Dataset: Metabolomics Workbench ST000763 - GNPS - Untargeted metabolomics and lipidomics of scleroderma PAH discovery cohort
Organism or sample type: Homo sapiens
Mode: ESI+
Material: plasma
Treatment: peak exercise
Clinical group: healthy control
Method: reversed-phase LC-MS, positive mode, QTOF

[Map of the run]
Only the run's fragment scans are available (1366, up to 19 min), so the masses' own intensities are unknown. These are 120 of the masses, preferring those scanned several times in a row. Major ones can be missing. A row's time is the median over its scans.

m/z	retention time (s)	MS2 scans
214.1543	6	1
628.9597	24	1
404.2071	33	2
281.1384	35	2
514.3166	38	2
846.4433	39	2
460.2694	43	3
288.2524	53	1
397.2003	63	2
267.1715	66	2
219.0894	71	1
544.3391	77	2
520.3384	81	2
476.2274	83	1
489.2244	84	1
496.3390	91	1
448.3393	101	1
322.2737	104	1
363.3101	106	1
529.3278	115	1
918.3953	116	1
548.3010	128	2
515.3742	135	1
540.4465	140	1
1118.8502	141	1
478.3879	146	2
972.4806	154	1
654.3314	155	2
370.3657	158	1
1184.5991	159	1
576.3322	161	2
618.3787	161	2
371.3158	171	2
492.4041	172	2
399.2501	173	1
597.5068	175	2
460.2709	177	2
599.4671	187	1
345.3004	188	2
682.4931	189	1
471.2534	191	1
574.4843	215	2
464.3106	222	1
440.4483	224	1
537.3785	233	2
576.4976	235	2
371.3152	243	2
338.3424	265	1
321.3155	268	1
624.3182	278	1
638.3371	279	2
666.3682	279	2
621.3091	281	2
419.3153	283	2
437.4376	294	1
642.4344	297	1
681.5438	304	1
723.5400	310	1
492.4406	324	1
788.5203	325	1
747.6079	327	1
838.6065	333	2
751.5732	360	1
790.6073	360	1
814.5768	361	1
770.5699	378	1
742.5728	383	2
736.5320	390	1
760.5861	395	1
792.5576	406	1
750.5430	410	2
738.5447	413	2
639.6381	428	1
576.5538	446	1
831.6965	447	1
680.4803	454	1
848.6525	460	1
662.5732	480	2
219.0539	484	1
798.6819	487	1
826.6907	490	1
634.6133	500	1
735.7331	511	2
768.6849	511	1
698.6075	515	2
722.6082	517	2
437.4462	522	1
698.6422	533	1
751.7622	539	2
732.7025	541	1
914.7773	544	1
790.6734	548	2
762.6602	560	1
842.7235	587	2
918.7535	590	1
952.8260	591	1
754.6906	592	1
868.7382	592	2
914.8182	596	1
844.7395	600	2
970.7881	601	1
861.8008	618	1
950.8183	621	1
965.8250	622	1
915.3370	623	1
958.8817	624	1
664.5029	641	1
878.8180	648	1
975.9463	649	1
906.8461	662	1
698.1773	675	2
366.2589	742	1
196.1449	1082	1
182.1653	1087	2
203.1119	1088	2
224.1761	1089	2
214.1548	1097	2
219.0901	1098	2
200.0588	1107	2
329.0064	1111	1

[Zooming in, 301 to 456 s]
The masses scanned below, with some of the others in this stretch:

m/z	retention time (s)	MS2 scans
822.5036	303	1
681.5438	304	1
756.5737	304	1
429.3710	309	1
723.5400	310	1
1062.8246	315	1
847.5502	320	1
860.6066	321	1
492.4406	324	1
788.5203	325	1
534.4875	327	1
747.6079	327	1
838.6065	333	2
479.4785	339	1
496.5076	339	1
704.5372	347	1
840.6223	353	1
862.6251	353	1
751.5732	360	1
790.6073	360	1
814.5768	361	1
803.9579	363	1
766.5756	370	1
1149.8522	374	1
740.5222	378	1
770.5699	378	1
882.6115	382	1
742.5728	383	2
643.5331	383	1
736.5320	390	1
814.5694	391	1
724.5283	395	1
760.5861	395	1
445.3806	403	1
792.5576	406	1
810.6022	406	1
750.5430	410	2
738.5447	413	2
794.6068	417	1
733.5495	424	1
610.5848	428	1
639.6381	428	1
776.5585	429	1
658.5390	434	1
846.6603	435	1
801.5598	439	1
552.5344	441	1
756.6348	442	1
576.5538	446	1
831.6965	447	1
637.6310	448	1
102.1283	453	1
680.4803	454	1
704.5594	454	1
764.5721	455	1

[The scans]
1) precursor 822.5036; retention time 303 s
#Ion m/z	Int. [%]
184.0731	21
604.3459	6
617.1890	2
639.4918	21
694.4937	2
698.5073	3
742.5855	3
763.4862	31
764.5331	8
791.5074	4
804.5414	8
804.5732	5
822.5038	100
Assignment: Level 3: PC 40:12 | C48H72NO8P | [M+H]+. Only the total of carbons and double bonds is known.
Peaks: 184.0731: C5H15NO4P+ | 639.4918: C41H68O3P+ | 822.5038: precursor

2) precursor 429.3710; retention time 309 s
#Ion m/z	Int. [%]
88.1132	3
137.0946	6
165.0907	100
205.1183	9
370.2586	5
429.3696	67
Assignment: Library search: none. Formula candidates: C29H49O2+, score 0.40; C24H49N2O4+, score 0.10.

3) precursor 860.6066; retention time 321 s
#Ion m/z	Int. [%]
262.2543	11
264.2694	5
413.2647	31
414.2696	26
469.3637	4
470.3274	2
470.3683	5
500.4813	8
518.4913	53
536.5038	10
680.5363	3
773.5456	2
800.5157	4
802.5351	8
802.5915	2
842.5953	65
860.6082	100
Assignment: Ion C46H86NO13+, likely [M+H]+ of C46H85NO13; structure open. Estimated probability 0.99. Class: Sphingolipids.
Peaks: 262.2543: C18H32N+ | 264.2694: C18H34N+ | 414.2696: C18H40NO9+ | 500.4813: C34H62NO+ | 518.4913: C34H64NO2+ | 536.5038: C34H66NO3+ | 802.5351: C42H76NO13+ (C4H10 lost) | 842.5953: C46H84NO12+ (H2O lost) | 860.6082: precursor

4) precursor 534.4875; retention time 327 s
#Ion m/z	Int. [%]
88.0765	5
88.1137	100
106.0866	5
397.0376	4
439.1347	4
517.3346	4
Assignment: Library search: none. Formula: undetermined. By mass alone: 106.0866 C4H12NO2+, 88.0765 C4H10NO+.

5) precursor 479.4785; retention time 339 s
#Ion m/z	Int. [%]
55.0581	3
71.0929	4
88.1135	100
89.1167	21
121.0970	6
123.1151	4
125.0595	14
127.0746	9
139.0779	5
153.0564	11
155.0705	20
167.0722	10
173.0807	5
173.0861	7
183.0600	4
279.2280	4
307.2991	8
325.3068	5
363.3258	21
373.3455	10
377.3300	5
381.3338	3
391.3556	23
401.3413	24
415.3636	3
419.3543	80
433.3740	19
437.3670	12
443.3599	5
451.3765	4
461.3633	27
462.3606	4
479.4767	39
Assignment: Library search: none. Formula: undetermined. By mass alone: 155.0705 C8H11O3+, 121.0970 C4H13N2O2+.

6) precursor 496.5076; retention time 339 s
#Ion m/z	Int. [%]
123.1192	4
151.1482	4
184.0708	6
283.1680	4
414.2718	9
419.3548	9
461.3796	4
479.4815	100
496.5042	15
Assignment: Composition C32H66NO2+; not identified further. A better scan would help confirm this. Estimated probability 0.91.
Peaks: 151.1482: C11H19+ | 479.4815: C32H63O2+ (NH3 lost) | 496.5042: precursor

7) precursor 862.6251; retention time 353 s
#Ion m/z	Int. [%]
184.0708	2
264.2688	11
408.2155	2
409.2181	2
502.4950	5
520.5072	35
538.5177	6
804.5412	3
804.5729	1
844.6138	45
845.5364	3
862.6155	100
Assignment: Formula C46H87NO13 ([M+H]+), rings plus double bonds: 4. No structure assigned.
Peaks: 264.2688: C18H34N+ | 408.2155: C25H30NO4+ | 520.5072: C34H66NO2+ | 538.5177: C34H68NO3+ | 844.6138: C46H86NO12+ (H2O lost) | 862.6155: precursor

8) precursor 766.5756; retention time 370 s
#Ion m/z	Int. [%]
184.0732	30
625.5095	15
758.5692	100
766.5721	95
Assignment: Composition C44H81NO7P+; not identified further.

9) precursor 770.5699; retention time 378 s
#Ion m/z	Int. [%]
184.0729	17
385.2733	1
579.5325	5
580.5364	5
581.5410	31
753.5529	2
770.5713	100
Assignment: Level 4: C43H81NO8P+.
Peaks: 184.0729: C5H15NO4P+ | 579.5325: C37H71O4+ | 770.5713: precursor

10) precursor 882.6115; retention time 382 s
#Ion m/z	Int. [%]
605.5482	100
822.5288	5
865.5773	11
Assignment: Fragments are those of a phosphatidylinositol. Mass fits PI 36:1, C45H85O13P, as [M+NH4]+.
Peaks: 605.5482: C39H73O4+ | 865.5773: C45H86O13P+ (NH3 lost)

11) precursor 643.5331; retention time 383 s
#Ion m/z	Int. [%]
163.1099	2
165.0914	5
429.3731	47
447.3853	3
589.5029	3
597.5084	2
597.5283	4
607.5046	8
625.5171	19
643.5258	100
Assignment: Ion C41H71O5+, likely [M+H]+ of C41H70O5; structure open. Estimated probability 0.84.
Peaks: 165.0914: C10H13O2+ | 429.3731: C29H49O2+ | 447.3853: C29H51O3+ | 625.5171: C41H69O4+ (H2O lost) | 643.5258: precursor

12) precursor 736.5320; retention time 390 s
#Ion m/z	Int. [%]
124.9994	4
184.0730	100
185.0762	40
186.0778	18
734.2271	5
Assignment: Ion C42H75NO7P+, likely [M+H]+ of C42H74NO7P; structure open. Estimated probability 0.82. Class: Glycerophospholipids.
Peaks: 184.0730: C5H15NO4P+

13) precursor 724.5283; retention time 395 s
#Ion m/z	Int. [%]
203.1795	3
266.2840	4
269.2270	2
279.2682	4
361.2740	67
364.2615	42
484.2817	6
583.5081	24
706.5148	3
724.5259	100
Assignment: Tentatively the lipid PE O-36:5 (C41H74NO7P, [M+H]+). Estimated probability 0.59.
Peaks: 203.1795: C15H23+ | 266.2840: C18H36N+ | 279.2682: C19H35O+ | 361.2740: C23H37O3+ | 484.2817: C25H43NO6P+ | 583.5081: C39H67O3+ | 706.5148: C41H73NO6P+ (H2O lost) | 724.5259: precursor

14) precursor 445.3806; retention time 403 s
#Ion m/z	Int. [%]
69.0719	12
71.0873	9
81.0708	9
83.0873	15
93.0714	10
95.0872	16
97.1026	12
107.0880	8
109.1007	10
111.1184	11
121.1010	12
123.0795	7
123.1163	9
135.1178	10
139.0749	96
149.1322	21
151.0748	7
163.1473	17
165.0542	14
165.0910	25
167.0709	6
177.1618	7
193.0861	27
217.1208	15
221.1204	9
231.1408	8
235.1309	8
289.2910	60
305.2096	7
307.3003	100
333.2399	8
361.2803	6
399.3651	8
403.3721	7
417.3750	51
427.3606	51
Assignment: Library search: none. Formula candidates: C28H49N2O2+, score 0.14. By mass alone: 149.1322 C11H17+, 135.1178 C10H15+, 123.1163 C9H15+, 121.1010 C9H13+, 109.1007 C8H13+, 81.0708 C6H9+.

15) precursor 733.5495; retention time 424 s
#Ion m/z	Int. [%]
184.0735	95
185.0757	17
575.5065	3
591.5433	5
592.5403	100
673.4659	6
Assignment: Best ion formula, uncertain: C39H78N2O8P+. Estimated probability 0.79. Class: Glycerophospholipids.
Peaks: 184.0735: C5H15NO4P+ | 591.5433: C37H71N2O3+ | 592.5403: C34H75NO4P+

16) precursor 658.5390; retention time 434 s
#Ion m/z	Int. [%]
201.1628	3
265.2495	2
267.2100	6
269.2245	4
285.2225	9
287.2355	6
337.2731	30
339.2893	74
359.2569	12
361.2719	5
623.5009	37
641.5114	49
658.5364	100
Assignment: Best ion formula, uncertain: C41H72NO5+.
Peaks: 201.1628: C15H21+ | 267.2100: C20H27+ | 285.2225: C20H29O+ | 287.2355: C20H31O+ | 337.2731: C21H37O3+ | 339.2893: C21H39O3+ | 359.2569: C23H35O3+ | 361.2719: C23H37O3+ | 623.5009: C41H67O4+ (H2O + NH3 lost) | 641.5114: C41H69O5+ (NH3 lost) | 658.5364: precursor

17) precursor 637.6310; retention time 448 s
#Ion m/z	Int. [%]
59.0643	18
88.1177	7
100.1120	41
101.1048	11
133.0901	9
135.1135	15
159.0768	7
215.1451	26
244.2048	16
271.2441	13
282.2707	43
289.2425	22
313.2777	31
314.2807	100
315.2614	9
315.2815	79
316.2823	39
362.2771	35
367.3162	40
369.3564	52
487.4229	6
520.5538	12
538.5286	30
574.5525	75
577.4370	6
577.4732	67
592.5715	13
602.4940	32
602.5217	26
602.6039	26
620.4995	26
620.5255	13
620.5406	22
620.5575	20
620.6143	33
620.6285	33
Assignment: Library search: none. Formula: undetermined. Neutral losses: C2H7N to 592.5715. By mass alone: 100.1120 C6H14N+.

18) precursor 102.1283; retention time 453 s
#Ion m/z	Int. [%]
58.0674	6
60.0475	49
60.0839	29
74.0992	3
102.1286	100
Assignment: Best ion formula, uncertain: C6H16N+.

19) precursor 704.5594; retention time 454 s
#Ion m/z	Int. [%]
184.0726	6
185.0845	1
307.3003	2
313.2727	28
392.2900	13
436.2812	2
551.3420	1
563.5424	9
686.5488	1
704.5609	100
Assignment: Composition C39H79NO7P+; not identified further. Estimated probability 0.99. Class: Glycerophospholipids.
Peaks: 184.0726: C5H15NO4P+ | 307.3003: C21H39O+ | 313.2727: C19H37O3+ | 436.2812: C21H43NO6P+ | 563.5424: C37H71O3+ | 686.5488: C39H77NO6P+ (H2O lost) | 704.5609: precursor

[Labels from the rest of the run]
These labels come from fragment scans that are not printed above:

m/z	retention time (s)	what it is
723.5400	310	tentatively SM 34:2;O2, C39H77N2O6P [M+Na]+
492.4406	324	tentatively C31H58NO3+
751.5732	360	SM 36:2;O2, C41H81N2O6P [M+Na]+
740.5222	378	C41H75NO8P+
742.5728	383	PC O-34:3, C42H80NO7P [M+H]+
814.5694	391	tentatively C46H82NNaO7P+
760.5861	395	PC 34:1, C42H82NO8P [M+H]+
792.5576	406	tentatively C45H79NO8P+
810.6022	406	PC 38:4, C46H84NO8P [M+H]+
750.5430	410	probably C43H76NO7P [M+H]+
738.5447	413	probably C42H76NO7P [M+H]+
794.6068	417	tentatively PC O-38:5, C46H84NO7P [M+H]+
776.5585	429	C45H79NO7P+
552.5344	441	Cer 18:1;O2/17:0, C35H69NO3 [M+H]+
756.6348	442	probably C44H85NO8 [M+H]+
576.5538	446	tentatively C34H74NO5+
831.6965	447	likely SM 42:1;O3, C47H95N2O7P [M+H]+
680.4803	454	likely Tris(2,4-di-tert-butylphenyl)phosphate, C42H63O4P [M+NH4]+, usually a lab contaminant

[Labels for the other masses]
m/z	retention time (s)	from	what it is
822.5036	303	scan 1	PC 40:12, C48H72NO8P [M+H]+
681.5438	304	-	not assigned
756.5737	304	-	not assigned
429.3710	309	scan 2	not assigned
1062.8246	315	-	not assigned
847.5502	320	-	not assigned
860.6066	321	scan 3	probably C46H85NO13 [M+H]+
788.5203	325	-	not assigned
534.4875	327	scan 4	not assigned
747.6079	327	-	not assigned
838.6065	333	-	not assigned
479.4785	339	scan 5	not assigned
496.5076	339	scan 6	probably C32H66NO2+
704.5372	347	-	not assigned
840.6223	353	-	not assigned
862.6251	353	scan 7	probably C46H87NO13 [M+H]+
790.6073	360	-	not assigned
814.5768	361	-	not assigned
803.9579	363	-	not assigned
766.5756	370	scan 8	probably C44H81NO7P+
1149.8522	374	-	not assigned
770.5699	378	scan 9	C43H81NO8P+
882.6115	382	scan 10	PI 36:1, C45H85O13P [M+NH4]+
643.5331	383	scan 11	probably C41H70O5 [M+H]+
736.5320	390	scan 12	probably C42H74NO7P [M+H]+
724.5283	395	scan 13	tentatively PE O-36:5, C41H74NO7P [M+H]+
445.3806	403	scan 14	not assigned
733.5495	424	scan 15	tentatively C39H78N2O8P+
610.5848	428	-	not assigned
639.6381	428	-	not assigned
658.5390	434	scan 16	tentatively C41H72NO5+
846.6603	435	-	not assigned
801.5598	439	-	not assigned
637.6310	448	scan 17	not assigned
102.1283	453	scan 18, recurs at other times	tentatively C6H16N+ (perhaps background, or a peak's tail)
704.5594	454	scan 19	C39H79NO7P+
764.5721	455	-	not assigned